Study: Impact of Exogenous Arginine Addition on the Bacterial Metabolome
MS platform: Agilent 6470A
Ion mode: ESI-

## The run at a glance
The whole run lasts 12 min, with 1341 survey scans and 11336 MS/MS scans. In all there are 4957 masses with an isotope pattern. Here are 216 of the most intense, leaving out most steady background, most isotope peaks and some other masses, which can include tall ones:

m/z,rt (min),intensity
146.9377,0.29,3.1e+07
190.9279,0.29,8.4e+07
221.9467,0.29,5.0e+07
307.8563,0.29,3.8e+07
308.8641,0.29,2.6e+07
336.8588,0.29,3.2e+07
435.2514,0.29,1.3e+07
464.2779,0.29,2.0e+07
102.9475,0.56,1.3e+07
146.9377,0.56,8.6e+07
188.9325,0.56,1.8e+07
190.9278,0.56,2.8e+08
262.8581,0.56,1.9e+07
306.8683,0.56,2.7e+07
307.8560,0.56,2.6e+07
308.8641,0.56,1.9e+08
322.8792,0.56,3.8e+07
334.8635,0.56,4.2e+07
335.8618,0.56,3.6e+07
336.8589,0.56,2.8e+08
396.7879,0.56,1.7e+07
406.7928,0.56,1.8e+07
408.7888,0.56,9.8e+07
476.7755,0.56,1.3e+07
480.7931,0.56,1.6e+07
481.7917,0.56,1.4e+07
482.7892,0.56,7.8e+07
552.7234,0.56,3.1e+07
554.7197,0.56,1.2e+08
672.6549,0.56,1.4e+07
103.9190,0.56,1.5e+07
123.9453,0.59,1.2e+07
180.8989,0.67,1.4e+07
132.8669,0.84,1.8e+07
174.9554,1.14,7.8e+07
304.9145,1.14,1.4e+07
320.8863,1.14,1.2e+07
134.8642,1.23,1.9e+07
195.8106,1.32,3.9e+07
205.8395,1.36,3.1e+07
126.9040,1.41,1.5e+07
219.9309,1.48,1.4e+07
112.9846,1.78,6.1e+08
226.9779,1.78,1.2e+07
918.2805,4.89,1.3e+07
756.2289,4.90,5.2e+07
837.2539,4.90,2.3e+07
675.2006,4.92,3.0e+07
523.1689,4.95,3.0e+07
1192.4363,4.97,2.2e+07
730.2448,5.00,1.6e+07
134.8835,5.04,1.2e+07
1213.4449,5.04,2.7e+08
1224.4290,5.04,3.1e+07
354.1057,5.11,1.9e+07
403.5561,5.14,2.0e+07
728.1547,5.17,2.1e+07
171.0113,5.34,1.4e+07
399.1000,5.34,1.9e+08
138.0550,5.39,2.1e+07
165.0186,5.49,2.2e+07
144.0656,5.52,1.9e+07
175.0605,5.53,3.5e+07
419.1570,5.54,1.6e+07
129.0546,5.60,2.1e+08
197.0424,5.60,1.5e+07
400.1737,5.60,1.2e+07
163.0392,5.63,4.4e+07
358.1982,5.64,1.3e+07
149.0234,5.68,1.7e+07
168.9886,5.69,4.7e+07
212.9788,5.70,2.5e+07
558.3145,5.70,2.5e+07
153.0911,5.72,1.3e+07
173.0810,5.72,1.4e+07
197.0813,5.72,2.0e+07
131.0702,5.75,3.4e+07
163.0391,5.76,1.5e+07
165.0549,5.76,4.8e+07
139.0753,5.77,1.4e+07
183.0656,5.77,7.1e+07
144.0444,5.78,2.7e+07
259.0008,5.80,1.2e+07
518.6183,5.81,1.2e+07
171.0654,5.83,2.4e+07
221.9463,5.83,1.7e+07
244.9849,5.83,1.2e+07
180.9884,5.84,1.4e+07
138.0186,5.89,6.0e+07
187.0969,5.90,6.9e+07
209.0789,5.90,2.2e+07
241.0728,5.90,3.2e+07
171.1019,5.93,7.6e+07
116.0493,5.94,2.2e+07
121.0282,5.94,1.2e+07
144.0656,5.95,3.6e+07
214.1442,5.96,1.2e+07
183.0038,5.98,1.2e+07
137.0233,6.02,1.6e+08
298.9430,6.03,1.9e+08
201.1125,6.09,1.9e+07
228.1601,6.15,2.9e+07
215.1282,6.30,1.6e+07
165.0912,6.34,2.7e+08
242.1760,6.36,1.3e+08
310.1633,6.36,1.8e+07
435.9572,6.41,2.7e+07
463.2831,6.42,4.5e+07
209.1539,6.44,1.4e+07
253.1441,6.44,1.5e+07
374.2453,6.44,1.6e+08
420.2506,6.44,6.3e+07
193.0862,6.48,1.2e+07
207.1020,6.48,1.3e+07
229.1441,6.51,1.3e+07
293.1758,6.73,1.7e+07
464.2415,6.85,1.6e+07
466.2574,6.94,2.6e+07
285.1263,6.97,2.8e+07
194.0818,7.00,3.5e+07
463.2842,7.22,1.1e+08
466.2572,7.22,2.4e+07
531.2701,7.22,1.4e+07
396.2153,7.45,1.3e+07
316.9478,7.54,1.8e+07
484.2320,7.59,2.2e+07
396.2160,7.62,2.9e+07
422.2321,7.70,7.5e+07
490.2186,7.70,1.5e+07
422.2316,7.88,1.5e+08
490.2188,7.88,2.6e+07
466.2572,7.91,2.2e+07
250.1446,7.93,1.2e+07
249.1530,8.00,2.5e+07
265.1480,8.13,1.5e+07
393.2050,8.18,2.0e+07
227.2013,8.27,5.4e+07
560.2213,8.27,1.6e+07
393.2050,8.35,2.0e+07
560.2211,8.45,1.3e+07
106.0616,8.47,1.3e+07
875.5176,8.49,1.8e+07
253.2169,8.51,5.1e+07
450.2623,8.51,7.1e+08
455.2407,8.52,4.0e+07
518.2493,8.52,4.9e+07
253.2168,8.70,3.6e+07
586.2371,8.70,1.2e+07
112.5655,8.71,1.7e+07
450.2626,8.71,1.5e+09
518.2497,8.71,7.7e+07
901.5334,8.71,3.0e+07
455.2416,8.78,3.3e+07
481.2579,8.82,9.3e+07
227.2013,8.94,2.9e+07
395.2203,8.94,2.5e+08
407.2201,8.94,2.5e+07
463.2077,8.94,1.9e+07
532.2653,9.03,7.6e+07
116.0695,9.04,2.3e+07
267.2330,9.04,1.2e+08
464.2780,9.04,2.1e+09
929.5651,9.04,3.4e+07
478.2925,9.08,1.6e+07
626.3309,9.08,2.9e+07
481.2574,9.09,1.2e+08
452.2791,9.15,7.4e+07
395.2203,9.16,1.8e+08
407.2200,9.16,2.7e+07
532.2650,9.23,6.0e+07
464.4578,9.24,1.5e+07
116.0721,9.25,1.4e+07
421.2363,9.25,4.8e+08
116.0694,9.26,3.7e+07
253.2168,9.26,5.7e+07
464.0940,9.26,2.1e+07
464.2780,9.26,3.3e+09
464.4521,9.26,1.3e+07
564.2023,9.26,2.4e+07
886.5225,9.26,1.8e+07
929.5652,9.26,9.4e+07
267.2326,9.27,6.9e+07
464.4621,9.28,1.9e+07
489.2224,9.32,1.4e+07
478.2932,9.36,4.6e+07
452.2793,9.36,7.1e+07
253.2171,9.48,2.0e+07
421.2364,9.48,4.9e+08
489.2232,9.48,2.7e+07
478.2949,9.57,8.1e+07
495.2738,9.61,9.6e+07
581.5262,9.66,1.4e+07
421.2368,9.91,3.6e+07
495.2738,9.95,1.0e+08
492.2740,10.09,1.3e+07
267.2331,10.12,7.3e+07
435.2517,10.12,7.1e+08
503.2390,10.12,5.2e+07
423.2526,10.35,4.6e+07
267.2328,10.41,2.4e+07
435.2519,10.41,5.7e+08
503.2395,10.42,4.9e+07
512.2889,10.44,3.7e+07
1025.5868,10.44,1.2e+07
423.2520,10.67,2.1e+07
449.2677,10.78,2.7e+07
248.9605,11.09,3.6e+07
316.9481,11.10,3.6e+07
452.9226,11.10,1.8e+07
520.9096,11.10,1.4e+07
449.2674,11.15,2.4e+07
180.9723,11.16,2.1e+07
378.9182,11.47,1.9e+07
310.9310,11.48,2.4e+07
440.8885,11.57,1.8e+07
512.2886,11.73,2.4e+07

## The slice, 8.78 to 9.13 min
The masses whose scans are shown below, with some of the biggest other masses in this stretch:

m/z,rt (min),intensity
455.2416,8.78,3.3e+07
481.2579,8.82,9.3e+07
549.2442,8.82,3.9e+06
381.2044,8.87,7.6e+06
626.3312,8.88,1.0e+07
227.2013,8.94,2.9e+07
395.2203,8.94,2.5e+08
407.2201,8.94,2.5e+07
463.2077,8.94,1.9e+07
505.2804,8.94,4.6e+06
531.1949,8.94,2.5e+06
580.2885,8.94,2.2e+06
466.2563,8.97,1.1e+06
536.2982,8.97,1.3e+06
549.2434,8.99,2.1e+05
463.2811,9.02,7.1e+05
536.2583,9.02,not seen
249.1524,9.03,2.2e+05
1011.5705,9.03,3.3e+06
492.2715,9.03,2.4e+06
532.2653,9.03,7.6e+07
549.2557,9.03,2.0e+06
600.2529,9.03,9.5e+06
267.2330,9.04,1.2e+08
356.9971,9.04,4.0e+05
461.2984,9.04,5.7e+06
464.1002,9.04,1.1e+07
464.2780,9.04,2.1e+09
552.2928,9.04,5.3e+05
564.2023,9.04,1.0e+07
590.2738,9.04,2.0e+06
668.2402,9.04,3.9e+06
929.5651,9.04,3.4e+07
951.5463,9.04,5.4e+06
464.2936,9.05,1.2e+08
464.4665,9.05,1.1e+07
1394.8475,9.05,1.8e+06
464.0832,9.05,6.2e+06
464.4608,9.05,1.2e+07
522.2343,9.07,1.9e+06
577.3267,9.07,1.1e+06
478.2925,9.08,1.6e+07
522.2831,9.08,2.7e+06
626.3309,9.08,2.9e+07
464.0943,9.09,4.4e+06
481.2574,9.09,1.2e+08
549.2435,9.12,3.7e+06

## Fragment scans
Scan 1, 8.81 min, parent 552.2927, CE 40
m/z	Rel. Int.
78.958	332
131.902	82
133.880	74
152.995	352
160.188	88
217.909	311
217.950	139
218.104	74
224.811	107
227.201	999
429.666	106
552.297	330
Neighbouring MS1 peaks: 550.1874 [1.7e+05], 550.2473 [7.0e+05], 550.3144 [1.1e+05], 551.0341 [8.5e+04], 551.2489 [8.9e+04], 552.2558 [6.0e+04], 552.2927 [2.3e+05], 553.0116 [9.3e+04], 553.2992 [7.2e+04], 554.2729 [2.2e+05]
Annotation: Tentative composition C25H47NO10P-. This scan alone may not settle the call. (p = 0.71).
Assigned peaks:
  552.297 = C25H47NO10P- (precursor)
  227.201 = C14H27O2-
  218.104 = C9H16NO5-
  152.995 = C3H6O5P-
  78.958 = O3P-

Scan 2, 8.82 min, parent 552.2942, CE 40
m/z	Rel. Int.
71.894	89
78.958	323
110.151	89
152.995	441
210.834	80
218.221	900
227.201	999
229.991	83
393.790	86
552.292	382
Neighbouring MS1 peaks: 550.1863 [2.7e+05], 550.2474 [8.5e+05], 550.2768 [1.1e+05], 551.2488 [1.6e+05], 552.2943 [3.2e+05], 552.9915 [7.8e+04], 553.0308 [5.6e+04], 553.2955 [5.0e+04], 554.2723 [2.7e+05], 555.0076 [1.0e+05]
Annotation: Tentative composition C25H47NO10P-. (p = 0.73).
Assigned peaks:
  552.292 = C25H47NO10P- (precursor)
  227.201 = C14H27O2-
  152.995 = C3H6O5P-
  78.958 = O3P-

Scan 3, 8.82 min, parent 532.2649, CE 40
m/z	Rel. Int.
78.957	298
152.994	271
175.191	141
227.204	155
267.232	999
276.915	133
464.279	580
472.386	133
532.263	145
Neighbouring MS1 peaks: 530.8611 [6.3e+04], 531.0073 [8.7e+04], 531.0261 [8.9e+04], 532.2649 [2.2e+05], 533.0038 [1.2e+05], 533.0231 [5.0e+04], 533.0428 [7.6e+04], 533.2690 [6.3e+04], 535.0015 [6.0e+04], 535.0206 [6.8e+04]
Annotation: Probably LPE 17:1, C22H44NO7P, as [M-H+HCOONa]-. Another ion of the same compound would help confirm this. (p = 0.75).
Assigned peaks:
  532.263 = C23H44NNaO9P- (precursor)
  78.957 = O3P-

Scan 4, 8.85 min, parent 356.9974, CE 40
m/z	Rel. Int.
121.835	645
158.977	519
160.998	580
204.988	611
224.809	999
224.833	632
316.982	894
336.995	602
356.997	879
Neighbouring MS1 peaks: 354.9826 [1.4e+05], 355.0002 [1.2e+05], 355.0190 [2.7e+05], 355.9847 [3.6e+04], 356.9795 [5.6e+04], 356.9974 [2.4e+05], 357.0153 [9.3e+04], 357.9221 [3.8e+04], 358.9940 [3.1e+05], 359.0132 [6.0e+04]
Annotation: Likely inorganic or metal-containing ion. (p = 0.65)

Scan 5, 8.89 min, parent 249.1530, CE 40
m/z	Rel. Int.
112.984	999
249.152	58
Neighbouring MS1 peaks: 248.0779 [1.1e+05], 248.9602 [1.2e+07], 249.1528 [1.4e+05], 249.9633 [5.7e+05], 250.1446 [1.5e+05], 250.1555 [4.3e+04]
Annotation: Composition C12H25O3S-; not identified further. Some main peaks are unassigned, so the spectrum may be mixed. The spectrum may be mixed.

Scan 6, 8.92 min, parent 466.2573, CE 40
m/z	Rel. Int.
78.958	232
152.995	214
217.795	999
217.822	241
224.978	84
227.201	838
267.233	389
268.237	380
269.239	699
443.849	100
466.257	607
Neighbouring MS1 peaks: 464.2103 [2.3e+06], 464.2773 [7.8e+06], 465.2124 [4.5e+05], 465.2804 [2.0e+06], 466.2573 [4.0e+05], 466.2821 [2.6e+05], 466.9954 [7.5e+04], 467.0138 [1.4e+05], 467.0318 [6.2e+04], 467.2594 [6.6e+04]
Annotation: Tentative composition C21H41NO8P-. (p = 0.64). Likely class: Glycerophospholipids.
Assigned peaks:
  466.257 = C21H41NO8P- (precursor)
  267.233 = C17H31O2-
  227.201 = C14H27O2-
  224.978 = C5H6O8P-
  152.995 = C3H6O5P-
  78.958 = O3P-

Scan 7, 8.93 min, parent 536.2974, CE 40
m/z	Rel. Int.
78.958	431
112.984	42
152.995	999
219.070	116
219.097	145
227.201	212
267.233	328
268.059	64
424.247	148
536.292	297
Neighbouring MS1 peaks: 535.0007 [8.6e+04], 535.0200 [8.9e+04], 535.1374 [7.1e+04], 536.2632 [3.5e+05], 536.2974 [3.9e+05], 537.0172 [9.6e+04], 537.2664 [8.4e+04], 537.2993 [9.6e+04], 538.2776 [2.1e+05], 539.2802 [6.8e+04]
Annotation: Probably LPS 19:1, C25H48NO9P, as [M-H]-. (p = 0.86) The spectrum may be mixed.
Assigned peaks:
  536.292 = C25H47NO9P- (precursor)
  424.247 = C19H39NO7P-
  267.233 = C17H31O2-
  227.201 = C14H27O2-
  152.995 = C3H6O5P-
  78.958 = O3P-

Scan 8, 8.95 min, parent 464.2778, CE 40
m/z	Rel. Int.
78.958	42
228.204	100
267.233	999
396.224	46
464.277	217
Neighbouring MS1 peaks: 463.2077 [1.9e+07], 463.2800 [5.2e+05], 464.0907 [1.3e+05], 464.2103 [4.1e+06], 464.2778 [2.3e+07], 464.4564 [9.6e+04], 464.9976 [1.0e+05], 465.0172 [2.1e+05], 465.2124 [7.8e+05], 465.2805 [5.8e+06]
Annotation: Appears at about the same time as scan 3, and the two masses fit one molecule, C22H44NO7P, as [M-H+HCOONa]- there and [M-H]- here. Level 3: LPE 17:1 | C22H44NO7P | [M-H]-.
Assigned peaks:
  464.277 = C22H43NO7P- (precursor)
  267.233 = C17H31O2-
  78.958 = O3P-

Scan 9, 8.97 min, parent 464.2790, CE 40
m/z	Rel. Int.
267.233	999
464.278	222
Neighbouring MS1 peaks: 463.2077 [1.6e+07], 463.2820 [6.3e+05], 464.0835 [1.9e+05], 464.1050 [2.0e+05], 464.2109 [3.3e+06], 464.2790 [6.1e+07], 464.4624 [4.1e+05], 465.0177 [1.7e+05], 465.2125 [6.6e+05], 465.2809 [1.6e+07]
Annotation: Comes out with scan 3, and the two masses fit one molecule, C22H44NO7P, as [M-H+HCOONa]- there and [M-H]- here. lysophosphatidylethanolamine; LPE 17:1; C22H44NO7P; [M-H]-.
Assigned peaks:
  464.278 = C22H43NO7P- (precursor)
  267.233 = C17H31O2-

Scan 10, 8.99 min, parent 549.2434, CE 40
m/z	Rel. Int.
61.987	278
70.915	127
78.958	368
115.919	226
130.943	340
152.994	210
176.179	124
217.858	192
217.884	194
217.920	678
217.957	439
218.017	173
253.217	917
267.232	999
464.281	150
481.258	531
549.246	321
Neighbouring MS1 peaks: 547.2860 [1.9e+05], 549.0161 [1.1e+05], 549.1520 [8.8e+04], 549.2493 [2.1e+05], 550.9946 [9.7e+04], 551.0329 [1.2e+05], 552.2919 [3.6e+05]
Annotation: Composition C23H41F3O9P-; not identified further. (p = 0.96). Likely class: Glycerophospholipids. Another ion of the same compound would help confirm this.
Assigned peaks:
  549.246 = C23H41F3O9P- (precursor)
  267.232 = C17H31O2-
  253.217 = C16H29O2-
  78.958 = O3P-

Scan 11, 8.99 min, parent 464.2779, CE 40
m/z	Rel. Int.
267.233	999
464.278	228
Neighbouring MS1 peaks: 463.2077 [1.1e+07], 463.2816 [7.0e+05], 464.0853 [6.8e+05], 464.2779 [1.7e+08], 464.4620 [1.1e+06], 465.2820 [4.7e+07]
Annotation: Appears at about the same time as scan 3, and the two masses fit one molecule, C22H44NO7P, as [M-H+HCOONa]- there and [M-H]- here. [M-H]- of LPE 17:1, C22H44NO7P (rule-based lipid annotation).
Assigned peaks:
  464.278 = C22H43NO7P- (precursor)
  267.233 = C17H31O2-

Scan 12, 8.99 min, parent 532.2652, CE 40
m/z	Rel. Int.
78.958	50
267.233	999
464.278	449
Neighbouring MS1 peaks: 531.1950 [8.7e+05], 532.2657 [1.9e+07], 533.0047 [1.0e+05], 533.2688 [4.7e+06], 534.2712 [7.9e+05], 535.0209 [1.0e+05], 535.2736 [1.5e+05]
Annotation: Tentatively the lipid LPE 17:1 (C22H44NO7P, [M-H+HCOONa]-). Another ion of the same compound would help confirm this. (p = 0.52).
Assigned peaks:
  267.233 = C17H31O2-
  78.958 = O3P-

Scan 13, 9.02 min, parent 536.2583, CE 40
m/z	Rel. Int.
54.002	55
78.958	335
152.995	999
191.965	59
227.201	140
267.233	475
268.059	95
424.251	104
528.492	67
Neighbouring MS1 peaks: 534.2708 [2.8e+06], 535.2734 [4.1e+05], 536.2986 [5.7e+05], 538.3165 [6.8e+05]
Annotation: Probably PS 18:1, C24H44NO10P, as [M-H]-. (p = 0.87).
Assigned peaks:
  267.233 = C17H31O2-
  227.201 = C14H27O2-
  152.995 = C3H6O5P-
  78.958 = O3P-

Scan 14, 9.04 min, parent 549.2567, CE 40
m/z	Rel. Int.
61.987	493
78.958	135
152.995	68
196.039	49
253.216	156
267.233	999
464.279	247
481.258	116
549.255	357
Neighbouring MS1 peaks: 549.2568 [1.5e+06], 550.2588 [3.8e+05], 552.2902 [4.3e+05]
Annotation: Ranked ion formulas (unconfirmed): C24H42N2O10P-, score 0.13.

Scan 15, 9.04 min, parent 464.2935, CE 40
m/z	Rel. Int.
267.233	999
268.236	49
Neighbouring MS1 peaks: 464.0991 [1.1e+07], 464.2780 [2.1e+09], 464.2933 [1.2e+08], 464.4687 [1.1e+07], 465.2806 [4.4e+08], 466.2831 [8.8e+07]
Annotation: Ranked ion formulas (unconfirmed): C26H43NO4P-, score 0.19. The spectrum may be mixed.

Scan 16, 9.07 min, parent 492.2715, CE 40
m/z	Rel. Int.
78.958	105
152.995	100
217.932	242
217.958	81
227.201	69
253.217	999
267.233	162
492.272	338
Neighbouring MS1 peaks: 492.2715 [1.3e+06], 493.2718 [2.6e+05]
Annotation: Probably PE 18:1, C23H44NO8P, as [M-H]-. (p = 0.87).
Assigned peaks:
  492.272 = C23H43NO8P- (precursor)
  267.233 = C17H31O2-
  253.217 = C16H29O2-
  227.201 = C14H27O2-
  152.995 = C3H6O5P-
  78.958 = O3P-

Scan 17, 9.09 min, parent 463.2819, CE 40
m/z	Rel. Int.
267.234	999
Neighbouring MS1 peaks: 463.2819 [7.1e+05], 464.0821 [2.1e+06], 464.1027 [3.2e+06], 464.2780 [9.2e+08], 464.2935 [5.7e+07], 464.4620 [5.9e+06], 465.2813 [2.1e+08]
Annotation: Likely formula C23H45O7P ([M-H]-, ion C23H44O7P-). The spectrum may be mixed.

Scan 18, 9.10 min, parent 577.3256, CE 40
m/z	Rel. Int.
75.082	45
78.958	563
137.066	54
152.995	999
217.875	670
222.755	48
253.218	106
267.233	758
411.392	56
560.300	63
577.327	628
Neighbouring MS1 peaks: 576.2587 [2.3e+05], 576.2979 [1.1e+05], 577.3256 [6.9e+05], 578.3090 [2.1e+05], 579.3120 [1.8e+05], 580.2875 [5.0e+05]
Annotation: Tentative composition C27H50N2O9P-. (p = 0.81). Likely class: Glycerophospholipids.
Assigned peaks:
  577.327 = C27H50N2O9P- (precursor)
  560.300 = C27H47NO9P- loss of NH3
  267.233 = C17H31O2-
  253.218 = C16H29O2-
  78.958 = O3P-
  75.082 = C4H11O-

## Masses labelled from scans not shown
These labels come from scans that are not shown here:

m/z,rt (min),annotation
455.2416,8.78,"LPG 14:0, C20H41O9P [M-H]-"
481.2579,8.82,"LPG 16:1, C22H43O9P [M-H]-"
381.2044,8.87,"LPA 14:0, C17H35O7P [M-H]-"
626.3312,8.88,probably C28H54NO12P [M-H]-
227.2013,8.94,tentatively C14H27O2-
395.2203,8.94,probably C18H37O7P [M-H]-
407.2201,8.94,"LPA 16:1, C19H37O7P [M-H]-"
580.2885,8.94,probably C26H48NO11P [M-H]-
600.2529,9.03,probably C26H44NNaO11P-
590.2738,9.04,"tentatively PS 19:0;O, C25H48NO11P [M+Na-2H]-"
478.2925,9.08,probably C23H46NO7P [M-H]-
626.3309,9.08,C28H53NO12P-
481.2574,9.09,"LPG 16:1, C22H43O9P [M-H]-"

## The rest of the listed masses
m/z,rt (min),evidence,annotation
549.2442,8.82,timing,probably [M-H+HCOONa]- of the molecule that gives 481.2579 (LPG 16:1)
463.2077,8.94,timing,probably [M-H+HCOONa]- of the molecule that gives 395.2203 (C18H37O7P)
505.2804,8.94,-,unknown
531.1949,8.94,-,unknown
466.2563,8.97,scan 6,tentatively C21H41NO8P-
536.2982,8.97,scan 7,"likely LPS 19:1, C25H48NO9P [M-H]- (the spectrum may be mixed)"
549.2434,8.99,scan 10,probably C23H41F3O9P-
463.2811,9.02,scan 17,probably C23H45O7P [M-H]- (the spectrum may be mixed)
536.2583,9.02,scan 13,"likely PS 18:1, C24H44NO10P [M-H]- (not in the survey scan, so doubtful)"
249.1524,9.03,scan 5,probably C12H25O3S- (the spectrum may be mixed)
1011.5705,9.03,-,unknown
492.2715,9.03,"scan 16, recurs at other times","likely PE 18:1, C23H44NO8P [M-H]- (perhaps background, or a peak's tail)"
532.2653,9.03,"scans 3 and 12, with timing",probably [M-H+HCOONa]- of the molecule that gives 464.2780 (LPE 17:1)
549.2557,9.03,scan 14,unknown
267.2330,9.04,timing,probably an in-source fragment of the molecule that gives 464.2780 (LPE 17:1)
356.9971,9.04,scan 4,probably an inorganic or metal-containing ion
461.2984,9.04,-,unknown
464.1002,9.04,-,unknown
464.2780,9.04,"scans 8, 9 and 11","LPE 17:1, C22H44NO7P [M-H]-"
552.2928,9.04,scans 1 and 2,tentatively C25H47NO10P-
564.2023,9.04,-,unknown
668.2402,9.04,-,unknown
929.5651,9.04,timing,probably [2M-H]- of the molecule that gives 464.2780 (LPE 17:1)
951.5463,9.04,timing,probably [2M+Na-2H]- of the molecule that gives 464.2780 (LPE 17:1)
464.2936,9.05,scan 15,unknown
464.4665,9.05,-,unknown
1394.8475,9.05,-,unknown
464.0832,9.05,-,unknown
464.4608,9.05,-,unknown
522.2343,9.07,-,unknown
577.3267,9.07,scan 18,tentatively C27H50N2O9P-
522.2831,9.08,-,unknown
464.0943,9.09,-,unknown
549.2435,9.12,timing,probably [M-H+HCOONa]- of the molecule that gives 481.2574 (LPG 16:1)

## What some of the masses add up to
- At 8.82 min, 2 masses probably come from one molecule, LPG 16:1 (C22H43O9P): 481.2579 [M-H]- and 549.2442 [M-H+HCOONa]-.
- At 8.94 min, 2 masses probably come from one molecule, C18H37O7P: 395.2203 [M-H]- and 463.2077 [M-H+HCOONa]-.
- At 9.04 min, 5 masses probably come from one molecule, LPE 17:1 (C22H44NO7P): 464.2780 [M-H]-, 532.2653 [M-H+HCOONa]-, 929.5651 [2M-H]-, 951.5463 [2M+Na-2H]- and 267.2330 fragment.
- At 9.09 min, 2 masses probably come from one molecule, LPG 16:1 (C22H43O9P): 481.2574 [M-H]- and 549.2435 [M-H+HCOONa]-.